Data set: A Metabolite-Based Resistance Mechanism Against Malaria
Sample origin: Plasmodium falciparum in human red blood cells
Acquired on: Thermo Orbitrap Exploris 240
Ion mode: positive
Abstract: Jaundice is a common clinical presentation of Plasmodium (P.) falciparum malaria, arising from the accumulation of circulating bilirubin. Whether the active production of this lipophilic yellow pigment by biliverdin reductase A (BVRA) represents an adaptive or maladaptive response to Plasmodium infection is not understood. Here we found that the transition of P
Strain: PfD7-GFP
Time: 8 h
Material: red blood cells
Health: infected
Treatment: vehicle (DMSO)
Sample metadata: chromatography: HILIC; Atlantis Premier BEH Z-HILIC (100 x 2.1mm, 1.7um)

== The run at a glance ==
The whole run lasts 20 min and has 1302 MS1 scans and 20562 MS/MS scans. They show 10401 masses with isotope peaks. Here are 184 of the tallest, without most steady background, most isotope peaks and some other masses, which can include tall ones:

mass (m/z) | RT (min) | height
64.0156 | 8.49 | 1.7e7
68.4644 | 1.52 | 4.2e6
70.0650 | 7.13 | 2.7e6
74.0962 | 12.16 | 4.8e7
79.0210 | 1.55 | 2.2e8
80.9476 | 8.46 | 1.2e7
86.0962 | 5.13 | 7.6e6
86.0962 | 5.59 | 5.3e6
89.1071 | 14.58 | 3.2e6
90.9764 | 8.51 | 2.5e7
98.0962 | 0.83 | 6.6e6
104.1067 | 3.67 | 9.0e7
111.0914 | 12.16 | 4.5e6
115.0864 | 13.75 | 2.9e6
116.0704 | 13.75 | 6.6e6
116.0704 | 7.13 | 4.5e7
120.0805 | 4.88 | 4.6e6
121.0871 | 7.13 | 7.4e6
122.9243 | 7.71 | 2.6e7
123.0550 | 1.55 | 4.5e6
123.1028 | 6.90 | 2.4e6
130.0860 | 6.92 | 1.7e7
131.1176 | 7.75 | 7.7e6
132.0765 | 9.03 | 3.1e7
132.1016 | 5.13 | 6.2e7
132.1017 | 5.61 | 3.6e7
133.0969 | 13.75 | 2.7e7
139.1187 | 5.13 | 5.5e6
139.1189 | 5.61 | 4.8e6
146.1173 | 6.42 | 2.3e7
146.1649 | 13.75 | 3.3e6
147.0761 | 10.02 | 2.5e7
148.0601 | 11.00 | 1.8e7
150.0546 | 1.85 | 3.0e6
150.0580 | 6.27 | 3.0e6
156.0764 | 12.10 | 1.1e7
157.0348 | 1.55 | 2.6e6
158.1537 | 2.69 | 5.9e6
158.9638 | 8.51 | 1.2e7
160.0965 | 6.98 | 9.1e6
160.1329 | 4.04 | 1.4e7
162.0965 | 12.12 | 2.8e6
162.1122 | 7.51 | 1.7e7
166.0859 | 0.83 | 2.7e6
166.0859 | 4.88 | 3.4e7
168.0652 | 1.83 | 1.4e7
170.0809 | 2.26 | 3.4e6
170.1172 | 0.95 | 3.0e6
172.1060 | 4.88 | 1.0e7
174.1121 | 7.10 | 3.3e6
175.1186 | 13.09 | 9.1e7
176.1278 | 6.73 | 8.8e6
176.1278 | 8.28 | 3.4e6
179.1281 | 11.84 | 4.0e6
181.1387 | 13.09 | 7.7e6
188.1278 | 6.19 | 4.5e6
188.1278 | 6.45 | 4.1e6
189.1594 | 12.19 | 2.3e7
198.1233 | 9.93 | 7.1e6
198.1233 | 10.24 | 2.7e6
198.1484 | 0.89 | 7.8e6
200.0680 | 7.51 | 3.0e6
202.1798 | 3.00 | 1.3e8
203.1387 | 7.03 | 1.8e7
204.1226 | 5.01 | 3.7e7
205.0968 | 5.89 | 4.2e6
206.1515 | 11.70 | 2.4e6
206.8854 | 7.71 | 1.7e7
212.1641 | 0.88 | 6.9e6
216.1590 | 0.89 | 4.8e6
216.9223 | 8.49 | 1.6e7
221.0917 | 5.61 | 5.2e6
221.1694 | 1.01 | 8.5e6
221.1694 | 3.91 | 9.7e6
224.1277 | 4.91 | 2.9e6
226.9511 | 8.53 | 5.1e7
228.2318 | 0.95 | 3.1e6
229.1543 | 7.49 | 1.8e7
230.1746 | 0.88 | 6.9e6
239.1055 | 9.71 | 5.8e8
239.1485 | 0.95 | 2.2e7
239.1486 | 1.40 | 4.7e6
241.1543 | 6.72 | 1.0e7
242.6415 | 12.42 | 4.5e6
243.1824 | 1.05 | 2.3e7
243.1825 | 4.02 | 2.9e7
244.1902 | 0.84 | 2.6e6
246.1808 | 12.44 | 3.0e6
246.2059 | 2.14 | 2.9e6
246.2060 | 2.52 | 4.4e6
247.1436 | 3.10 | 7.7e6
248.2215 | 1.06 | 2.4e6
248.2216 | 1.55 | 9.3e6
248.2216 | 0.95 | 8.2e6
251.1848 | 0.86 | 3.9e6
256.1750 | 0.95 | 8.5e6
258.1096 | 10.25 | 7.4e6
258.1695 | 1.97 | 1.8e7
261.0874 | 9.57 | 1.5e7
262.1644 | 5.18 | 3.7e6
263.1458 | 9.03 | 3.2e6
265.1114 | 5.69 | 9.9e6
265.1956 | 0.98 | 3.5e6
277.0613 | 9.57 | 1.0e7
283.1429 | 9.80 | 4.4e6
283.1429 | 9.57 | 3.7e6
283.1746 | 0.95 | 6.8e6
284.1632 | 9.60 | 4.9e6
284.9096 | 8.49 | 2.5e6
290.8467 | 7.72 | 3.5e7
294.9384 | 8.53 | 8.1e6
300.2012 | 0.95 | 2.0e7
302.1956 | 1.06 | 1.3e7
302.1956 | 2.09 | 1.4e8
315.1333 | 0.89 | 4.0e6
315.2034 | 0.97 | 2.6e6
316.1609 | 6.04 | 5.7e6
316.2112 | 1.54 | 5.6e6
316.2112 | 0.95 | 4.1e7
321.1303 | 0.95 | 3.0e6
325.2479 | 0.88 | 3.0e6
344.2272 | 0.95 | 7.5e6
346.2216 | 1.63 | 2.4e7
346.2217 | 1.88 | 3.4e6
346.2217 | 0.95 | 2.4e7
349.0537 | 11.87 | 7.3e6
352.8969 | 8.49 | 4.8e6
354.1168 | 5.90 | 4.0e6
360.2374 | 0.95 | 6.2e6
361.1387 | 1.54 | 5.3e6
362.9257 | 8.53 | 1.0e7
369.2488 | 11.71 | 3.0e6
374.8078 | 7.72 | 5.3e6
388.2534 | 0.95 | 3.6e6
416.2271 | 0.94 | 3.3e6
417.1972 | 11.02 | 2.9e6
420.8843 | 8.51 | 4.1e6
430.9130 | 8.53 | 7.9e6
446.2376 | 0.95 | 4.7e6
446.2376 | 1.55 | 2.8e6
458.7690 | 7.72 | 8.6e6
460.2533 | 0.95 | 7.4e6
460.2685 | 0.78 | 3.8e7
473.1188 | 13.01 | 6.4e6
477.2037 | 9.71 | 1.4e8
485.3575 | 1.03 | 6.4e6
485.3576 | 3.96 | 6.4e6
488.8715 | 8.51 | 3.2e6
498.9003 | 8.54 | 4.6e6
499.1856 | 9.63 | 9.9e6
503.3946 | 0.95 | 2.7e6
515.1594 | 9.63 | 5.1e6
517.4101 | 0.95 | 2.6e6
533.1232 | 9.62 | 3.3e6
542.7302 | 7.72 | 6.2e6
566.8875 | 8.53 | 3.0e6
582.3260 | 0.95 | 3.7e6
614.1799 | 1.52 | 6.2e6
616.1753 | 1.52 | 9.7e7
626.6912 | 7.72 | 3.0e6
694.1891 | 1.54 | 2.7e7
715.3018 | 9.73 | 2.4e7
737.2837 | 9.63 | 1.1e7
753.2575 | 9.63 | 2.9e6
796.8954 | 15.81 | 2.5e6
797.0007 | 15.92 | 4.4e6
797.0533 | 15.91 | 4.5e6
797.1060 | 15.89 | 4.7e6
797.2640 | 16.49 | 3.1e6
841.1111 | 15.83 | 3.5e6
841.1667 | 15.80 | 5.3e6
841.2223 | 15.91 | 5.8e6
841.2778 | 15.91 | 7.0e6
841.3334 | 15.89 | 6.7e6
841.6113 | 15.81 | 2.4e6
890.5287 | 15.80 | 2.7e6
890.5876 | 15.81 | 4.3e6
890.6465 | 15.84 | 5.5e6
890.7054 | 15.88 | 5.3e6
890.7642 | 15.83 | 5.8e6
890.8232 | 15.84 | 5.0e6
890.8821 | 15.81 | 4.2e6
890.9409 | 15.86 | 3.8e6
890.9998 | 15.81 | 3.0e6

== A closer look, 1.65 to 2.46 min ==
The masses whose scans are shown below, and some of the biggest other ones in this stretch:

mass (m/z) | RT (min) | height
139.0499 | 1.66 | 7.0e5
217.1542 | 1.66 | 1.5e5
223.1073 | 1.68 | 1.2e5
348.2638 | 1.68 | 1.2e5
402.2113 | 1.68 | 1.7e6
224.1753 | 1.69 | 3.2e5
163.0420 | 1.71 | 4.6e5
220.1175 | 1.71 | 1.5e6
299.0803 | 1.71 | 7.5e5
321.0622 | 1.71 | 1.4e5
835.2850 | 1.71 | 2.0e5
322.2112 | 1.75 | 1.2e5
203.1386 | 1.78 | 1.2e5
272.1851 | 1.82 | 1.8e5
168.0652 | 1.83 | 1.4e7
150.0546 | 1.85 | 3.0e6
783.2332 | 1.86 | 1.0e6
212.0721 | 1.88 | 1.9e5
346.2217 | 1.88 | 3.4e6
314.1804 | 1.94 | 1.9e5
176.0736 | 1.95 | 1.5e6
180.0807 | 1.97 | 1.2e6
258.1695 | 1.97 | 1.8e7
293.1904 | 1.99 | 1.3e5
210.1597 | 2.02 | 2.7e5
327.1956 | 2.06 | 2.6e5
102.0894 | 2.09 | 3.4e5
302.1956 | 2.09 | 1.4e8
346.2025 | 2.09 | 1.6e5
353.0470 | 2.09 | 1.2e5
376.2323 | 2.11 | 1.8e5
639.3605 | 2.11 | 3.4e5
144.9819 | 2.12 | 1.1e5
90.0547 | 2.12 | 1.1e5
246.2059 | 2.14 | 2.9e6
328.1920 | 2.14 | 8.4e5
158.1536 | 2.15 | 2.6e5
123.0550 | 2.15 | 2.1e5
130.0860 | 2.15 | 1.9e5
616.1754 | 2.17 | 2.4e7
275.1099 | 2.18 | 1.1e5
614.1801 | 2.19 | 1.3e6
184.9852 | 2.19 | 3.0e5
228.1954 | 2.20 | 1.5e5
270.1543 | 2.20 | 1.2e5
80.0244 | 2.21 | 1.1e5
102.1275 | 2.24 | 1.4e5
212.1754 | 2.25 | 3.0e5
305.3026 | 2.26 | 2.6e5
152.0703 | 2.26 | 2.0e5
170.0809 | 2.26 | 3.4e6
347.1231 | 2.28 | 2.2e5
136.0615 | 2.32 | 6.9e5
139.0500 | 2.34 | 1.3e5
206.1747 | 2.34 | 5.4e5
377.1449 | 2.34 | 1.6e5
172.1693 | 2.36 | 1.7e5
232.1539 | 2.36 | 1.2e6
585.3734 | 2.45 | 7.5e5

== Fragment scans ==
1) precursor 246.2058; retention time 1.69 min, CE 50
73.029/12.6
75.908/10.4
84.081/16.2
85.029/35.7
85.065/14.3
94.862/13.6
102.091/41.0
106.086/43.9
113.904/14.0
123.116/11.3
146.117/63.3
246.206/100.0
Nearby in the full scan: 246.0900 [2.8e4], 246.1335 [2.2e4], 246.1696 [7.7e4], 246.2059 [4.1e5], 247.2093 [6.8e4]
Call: Ion formula C13H28NO3+; adduct and structure open.
Peaks:
  246.206 = C13H28NO3+ (precursor)
  146.117 = C7H16NO2+
  123.116 = C9H15+
  106.086 = C4H12NO2+
  102.091 = C5H12NO+
  85.065 = C5H9O+
  85.029 = C4H5O2+
  84.081 = C5H10N+
  73.029 = C3H5O2+
Structure candidates, most likely first:
  CC1(C)CC(O)CC(C)(C)N1CCOCCO as [M+H]+ (in silico) 0.13
  CC1(C)CC(O)CC(C)(C)[N+]1(CCO)CCO as [M]+ 0.04
  CC1(C)CC(OCCO)CC(C)(C)N1CCO as [M+H]+ 0.03
  other 0.80

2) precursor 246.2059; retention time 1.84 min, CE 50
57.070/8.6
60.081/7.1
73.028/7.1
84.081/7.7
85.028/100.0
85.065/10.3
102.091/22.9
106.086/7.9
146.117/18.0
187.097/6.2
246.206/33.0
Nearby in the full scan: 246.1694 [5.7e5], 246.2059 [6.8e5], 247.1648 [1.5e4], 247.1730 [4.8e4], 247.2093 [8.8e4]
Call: Best ion formula, uncertain: C13H28NO3+.
Peaks:
  246.206 = C13H28NO3+ (precursor)
  146.117 = C7H16NO2+
  106.086 = C4H12NO2+
  102.091 = C5H12NO+
  85.065 = C5H9O+
  85.028 = C4H5O2+
  84.081 = C5H10N+
  73.028 = C3H5O2+
  60.081 = C3H10N+
  57.070 = C4H9+

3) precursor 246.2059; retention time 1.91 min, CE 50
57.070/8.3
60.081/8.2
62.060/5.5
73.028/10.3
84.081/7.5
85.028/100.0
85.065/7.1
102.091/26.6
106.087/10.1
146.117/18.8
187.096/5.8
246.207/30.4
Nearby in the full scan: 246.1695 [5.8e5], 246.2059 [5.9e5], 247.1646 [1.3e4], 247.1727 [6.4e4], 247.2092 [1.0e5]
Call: Best ion formula, uncertain: C13H28NO3+.
Peaks:
  246.207 = C13H28NO3+ (precursor)
  146.117 = C7H16NO2+
  106.087 = C4H12NO2+
  102.091 = C5H12NO+
  85.065 = C5H9O+
  85.028 = C4H5O2+
  84.081 = C5H10N+
  73.028 = C3H5O2+
  62.060 = C2H8NO+
  60.081 = C3H10N+
  57.070 = C4H9+

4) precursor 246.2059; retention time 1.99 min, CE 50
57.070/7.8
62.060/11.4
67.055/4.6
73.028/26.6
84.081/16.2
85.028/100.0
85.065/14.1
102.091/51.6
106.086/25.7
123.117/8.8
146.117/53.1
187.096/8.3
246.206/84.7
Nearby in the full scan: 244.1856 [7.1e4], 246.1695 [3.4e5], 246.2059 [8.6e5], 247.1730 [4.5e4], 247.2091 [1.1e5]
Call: Ion formula C13H28NO3+; adduct and structure open.
Peaks:
  246.206 = C13H28NO3+ (precursor)
  146.117 = C7H16NO2+
  123.117 = C9H15+
  106.086 = C4H12NO2+
  102.091 = C5H12NO+
  85.065 = C5H9O+
  85.028 = C4H5O2+
  84.081 = C5H10N+
  73.028 = C3H5O2+
  67.055 = C5H7+
  62.060 = C2H8NO+
  57.070 = C4H9+
Structure candidates, most likely first:
  CC1(C)CC(O)CC(C)(C)N1CCOCCO as [M+H]+ (in silico) 0.13
  CC1(C)CC(O)CC(C)(C)[N+]1(CCO)CCO as [M]+ 0.04
  CC1(C)CC(OCCO)CC(C)(C)N1CCO as [M+H]+ 0.03
  other 0.80

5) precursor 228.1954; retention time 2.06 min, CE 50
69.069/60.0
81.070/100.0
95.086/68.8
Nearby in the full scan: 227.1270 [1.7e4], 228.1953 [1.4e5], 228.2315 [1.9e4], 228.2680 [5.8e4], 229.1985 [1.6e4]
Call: Ion formula C13H26NO2+; adduct and structure open.
Peaks:
  95.086 = C7H11+
  81.070 = C6H9+
  69.069 = C5H9+

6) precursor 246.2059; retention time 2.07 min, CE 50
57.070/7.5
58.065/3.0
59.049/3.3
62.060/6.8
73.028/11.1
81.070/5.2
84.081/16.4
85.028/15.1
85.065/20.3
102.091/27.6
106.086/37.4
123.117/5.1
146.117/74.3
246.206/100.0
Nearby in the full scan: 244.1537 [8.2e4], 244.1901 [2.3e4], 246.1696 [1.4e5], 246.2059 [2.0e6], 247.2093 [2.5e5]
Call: Level 3: related to the [M+H]+ ion of 4-Hydroxy-1-(2-hydroxyethyl)-2,2,6,6-tetramethylpiperidine, CC1(C)CC(O)CC(C)(C)N1CCO, with +C2H4O (+44.0262 Da). So [M+H]+ of C13H27NO3. The link is tentative.
Peaks:
  246.206 = C13H28NO3+ (precursor)
  146.117 = C7H16NO2+
  123.117 = C9H15+
  106.086 = C4H12NO2+
  102.091 = C5H12NO+
  85.065 = C5H9O+
  84.081 = C5H10N+
  81.070 = C6H9+
  62.060 = C2H8NO+
  59.049 = C3H7O+
  58.065 = C3H8N+
  57.070 = C4H9+

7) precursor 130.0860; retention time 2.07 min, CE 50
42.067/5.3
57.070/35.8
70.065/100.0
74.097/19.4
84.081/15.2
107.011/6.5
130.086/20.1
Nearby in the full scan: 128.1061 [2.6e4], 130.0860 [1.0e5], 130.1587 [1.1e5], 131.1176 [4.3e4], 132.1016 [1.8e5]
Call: Ion C6H12NO2+, likely [M+H]+ of C6H11NO2; structure open.
Peaks:
  130.086 = C6H12NO2+ (precursor)
  84.081 = C5H10N+ loss of CH2O2
  74.097 = C4H12N+ loss of C2O2
  70.065 = C4H8N+ loss of C2H4O2
  57.070 = C4H9+ loss of C2H3NO2
Structure candidates for C6H11NO2 [M+H]+, most likely first:
  O=C(O)CC1CCCN1 0.05
  Methyl D-prolinate, COC(=O)C1CCCN1 0.05
  other 0.90

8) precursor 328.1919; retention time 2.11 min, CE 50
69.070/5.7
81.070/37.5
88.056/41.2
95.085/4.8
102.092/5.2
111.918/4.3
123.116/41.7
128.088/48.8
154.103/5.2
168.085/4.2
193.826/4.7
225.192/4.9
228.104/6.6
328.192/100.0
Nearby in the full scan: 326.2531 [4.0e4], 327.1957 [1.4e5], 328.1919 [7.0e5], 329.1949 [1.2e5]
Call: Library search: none. No formula scored well. Fragments with one fitting formula: 123.116 C9H15+, 95.085 C7H11+, 81.070 C6H9+, 69.070 C5H9+.

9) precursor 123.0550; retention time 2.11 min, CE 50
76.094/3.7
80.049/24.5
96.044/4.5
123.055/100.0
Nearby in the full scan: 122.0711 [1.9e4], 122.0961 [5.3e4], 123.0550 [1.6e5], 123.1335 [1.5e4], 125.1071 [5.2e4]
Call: [M+H]+ of C6H6N2O; best candidate, uncertain: Nicotinamide, NC(=O)c1cccnc1.
Peaks:
  123.055 = C6H7N2O+ (precursor)
  96.044 = C5H6NO+ loss of HCN
  80.049 = C5H6N+ loss of HNCO
Structure candidates for C6H6N2O [M+H]+, most likely first:
  Nicotinamide, NC(=O)c1cccnc1 0.60
  Isonicotinamide, NC(=O)c1ccncc1 0.13
  other 0.27

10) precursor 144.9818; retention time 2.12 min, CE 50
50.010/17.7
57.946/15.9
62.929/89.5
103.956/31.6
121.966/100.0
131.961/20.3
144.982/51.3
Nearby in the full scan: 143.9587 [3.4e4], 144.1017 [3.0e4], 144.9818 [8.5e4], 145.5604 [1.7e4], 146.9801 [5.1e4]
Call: Reads as inorganic or metal-containing ion. A better scan would help confirm this.

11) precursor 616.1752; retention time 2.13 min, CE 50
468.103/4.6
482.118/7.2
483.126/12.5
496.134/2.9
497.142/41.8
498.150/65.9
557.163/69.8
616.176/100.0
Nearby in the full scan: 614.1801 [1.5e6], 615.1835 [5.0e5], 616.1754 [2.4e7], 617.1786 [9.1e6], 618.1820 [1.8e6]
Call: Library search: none. Tentative formulas, best first: C24H36NNaO14P+ 0.34.

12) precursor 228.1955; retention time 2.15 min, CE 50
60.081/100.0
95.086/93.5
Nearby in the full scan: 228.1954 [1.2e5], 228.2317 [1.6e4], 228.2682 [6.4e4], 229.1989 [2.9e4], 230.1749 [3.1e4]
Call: Ion formula C13H26NO2+; adduct and structure open. A better scan would help confirm this.
Peaks:
  95.086 = C7H11+
  60.081 = C3H10N+

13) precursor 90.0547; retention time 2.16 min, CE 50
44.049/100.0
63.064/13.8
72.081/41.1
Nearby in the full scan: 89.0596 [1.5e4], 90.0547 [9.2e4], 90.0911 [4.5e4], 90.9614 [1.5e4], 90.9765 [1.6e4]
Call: Ion C3H8NO2+, likely [M+H]+ of C3H7NO2; structure open.
Peaks:
  44.049 = C2H6N+ loss of CH2O2
Structure candidates for C3H7NO2 [M+H]+, most likely first:
  Alanine, CC(N)C(=O)O 0.14
  Sarcosine, CNCC(=O)O 0.04
  other 0.82

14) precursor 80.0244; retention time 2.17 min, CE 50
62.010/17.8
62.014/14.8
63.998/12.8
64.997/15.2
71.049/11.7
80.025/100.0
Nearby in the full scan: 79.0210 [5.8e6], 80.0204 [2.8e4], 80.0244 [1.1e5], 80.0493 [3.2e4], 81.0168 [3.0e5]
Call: Ion formula C2H7OS+; adduct and structure open. What was isolated is the M+1 isotope of that ion.

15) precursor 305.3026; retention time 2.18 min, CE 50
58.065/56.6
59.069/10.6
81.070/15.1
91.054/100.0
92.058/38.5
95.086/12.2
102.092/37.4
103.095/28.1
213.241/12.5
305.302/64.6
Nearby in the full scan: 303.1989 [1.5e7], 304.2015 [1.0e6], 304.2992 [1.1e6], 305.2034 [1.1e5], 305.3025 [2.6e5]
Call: [M]+ of C21H38N: Benzododecinium, CCCCCCCCCCCC[N+](C)(C)Cc1ccccc1, or an isomer much like it. What was isolated is the M+1 isotope of that ion.

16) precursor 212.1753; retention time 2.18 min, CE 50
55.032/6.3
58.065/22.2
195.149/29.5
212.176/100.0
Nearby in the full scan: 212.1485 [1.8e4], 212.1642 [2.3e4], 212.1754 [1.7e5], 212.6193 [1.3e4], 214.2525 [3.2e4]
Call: Ion C11H22N3O+, likely [M+H]+ of C11H21N3O; structure open.
Peaks:
  212.176 = C11H22N3O+ (precursor)
  195.149 = C11H19N2O+ loss of NH3
  58.065 = C3H8N+

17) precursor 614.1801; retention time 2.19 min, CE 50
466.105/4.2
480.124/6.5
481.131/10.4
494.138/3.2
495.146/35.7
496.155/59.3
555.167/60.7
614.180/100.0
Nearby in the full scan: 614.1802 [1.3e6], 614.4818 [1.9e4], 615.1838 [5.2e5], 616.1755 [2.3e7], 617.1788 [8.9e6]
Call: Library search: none. Tentative formulas, best first: C37H28NO8+ 0.24.

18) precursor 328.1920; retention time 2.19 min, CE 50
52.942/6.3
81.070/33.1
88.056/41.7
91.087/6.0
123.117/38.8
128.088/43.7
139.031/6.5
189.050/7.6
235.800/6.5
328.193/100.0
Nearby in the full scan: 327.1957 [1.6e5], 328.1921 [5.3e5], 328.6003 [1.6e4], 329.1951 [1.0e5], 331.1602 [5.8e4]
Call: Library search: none. No formula scored well. Fragments with one fitting formula: 123.117 C9H15+, 81.070 C6H9+.

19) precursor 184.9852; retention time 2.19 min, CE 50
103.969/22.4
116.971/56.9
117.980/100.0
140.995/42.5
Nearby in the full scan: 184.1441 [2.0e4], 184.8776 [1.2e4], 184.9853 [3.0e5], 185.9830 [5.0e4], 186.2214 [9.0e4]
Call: Reads as inorganic or metal-containing ion.

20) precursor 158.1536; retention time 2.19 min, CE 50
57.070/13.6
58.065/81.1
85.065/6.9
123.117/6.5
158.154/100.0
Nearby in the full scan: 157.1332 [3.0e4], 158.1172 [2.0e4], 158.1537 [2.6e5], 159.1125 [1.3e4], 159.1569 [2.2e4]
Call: [M+H]+ of C9H19NO; best candidate, uncertain: 2,2,6,6-Tetramethyl-4-piperidinol, CC1(C)CC(O)CC(C)(C)N1.
Peaks:
  158.154 = C9H20NO+ (precursor)
  123.117 = C9H15+ loss of H2O + NH3
  85.065 = C5H9O+ loss of C4H11N
  58.065 = C3H8N+
  57.070 = C4H9+
Structure candidates for C9H19NO [M+H]+, most likely first:
  2,2,6,6-Tetramethyl-4-piperidinol, CC1(C)CC(O)CC(C)(C)N1 0.54
  other 0.46

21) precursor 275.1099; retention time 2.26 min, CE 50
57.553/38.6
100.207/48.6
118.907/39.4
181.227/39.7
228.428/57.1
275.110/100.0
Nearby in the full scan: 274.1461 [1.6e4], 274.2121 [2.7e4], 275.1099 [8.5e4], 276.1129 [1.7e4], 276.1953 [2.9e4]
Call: Ion formula C10H20NaO7+; adduct and structure open. This ion alone may not settle the call. Some main peaks are unassigned, so the spectrum may be mixed.

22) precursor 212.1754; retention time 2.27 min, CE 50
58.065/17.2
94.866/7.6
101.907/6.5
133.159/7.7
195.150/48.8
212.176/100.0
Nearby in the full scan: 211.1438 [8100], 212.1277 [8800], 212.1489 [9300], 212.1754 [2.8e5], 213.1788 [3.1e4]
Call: Ion formula C11H22N3O+; adduct and structure open.
Peaks:
  212.176 = C11H22N3O+ (precursor)
  195.150 = C11H19N2O+ loss of NH3
  58.065 = C3H8N+

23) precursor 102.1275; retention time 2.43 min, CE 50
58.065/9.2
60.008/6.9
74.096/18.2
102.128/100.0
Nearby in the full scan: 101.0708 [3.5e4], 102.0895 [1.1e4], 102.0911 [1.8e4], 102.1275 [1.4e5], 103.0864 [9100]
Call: Ion C6H16N+, likely [M+H]+ of C6H15N; structure open.
Peaks:
  102.128 = C6H16N+ (precursor)
  74.096 = C4H12N+ loss of C2H4
  58.065 = C3H8N+ loss of C3H8
Structure candidates for C6H15N [M+H]+, most likely first:
  Triethylamine, CCN(CC)CC 0.41
  hexylamine, CCCCCCN 0.21
  1,3-Dimethylbutylamine, CC(C)CC(C)N 0.03
  other 0.35

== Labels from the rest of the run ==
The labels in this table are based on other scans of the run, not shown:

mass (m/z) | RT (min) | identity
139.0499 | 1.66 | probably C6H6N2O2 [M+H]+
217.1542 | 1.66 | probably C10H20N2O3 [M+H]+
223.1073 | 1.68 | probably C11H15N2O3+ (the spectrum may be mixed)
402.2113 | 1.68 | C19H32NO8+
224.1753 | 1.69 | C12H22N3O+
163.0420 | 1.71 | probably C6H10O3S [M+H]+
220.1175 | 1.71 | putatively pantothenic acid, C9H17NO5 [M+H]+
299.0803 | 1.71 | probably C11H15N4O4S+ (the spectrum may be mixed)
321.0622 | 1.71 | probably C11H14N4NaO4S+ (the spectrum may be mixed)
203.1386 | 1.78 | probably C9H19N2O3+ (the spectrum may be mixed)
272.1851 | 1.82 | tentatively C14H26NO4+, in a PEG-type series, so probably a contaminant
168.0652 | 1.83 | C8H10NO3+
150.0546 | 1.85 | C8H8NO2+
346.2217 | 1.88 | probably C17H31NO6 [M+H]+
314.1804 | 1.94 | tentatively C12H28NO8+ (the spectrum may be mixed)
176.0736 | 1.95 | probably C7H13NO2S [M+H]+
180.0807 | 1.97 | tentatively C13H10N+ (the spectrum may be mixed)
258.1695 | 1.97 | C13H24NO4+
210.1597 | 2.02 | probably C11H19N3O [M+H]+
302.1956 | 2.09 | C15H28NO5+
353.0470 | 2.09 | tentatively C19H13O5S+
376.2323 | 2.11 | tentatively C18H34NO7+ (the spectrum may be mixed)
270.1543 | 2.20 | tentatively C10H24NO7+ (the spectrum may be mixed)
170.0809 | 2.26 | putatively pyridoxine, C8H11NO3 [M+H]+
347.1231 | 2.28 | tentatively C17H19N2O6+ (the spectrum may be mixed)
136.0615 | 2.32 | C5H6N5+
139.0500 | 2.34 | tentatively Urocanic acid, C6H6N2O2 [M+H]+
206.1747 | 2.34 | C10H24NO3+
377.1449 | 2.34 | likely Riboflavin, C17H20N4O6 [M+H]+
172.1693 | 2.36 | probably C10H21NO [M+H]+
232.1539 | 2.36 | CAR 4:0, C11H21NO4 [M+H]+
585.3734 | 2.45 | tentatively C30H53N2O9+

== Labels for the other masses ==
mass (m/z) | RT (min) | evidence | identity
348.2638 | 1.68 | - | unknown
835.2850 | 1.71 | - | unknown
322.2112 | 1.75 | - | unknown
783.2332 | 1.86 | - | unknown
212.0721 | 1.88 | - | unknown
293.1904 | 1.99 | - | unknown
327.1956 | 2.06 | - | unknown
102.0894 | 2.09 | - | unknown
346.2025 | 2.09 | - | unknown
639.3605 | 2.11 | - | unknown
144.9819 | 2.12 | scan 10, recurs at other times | probably an inorganic or metal-containing ion (perhaps background, or a peak's tail)
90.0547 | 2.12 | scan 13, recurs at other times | probably C3H7NO2 [M+H]+ (perhaps background, or a peak's tail)
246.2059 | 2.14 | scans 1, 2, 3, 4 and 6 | probably C13H27NO3 [M+H]+
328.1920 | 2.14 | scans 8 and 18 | unknown
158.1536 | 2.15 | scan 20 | tentatively 2,2,6,6-Tetramethyl-4-piperidinol, C9H19NO [M+H]+, usually a lab contaminant
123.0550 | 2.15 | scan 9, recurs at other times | tentatively Nicotinamide, C6H6N2O [M+H]+ (perhaps background, or a peak's tail)
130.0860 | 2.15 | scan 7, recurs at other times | probably C6H11NO2 [M+H]+ (perhaps background, or a peak's tail)
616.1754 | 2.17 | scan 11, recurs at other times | unknown (perhaps background, or a peak's tail)
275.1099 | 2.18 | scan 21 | probably C10H20NaO7+ (the spectrum may be mixed)
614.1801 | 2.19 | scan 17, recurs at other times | unknown (perhaps background, or a peak's tail)
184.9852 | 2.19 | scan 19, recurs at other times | probably an inorganic or metal-containing ion (perhaps background, or a peak's tail)
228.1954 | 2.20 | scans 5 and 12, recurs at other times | C13H26NO2+ (perhaps background, or a peak's tail)
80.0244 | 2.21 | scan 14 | perhaps an isotope peak of C2H7OS+
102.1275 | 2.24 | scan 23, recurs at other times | probably C6H15N [M+H]+ (perhaps background, or a peak's tail)
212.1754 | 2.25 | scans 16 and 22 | probably C11H21N3O [M+H]+
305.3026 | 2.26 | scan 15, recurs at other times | perhaps an isotope peak of C21H38N+ (perhaps background, or a peak's tail)
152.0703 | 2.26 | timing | probably [M+H-H2O]+ of the molecule that gives 170.0809 (putatively pyridoxine)

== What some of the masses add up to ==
- At 2.26 min, 2 masses probably come from one molecule, putatively pyridoxine (C8H11NO3): 170.0809 [M+H]+ and 152.0703 [M+H-H2O]+.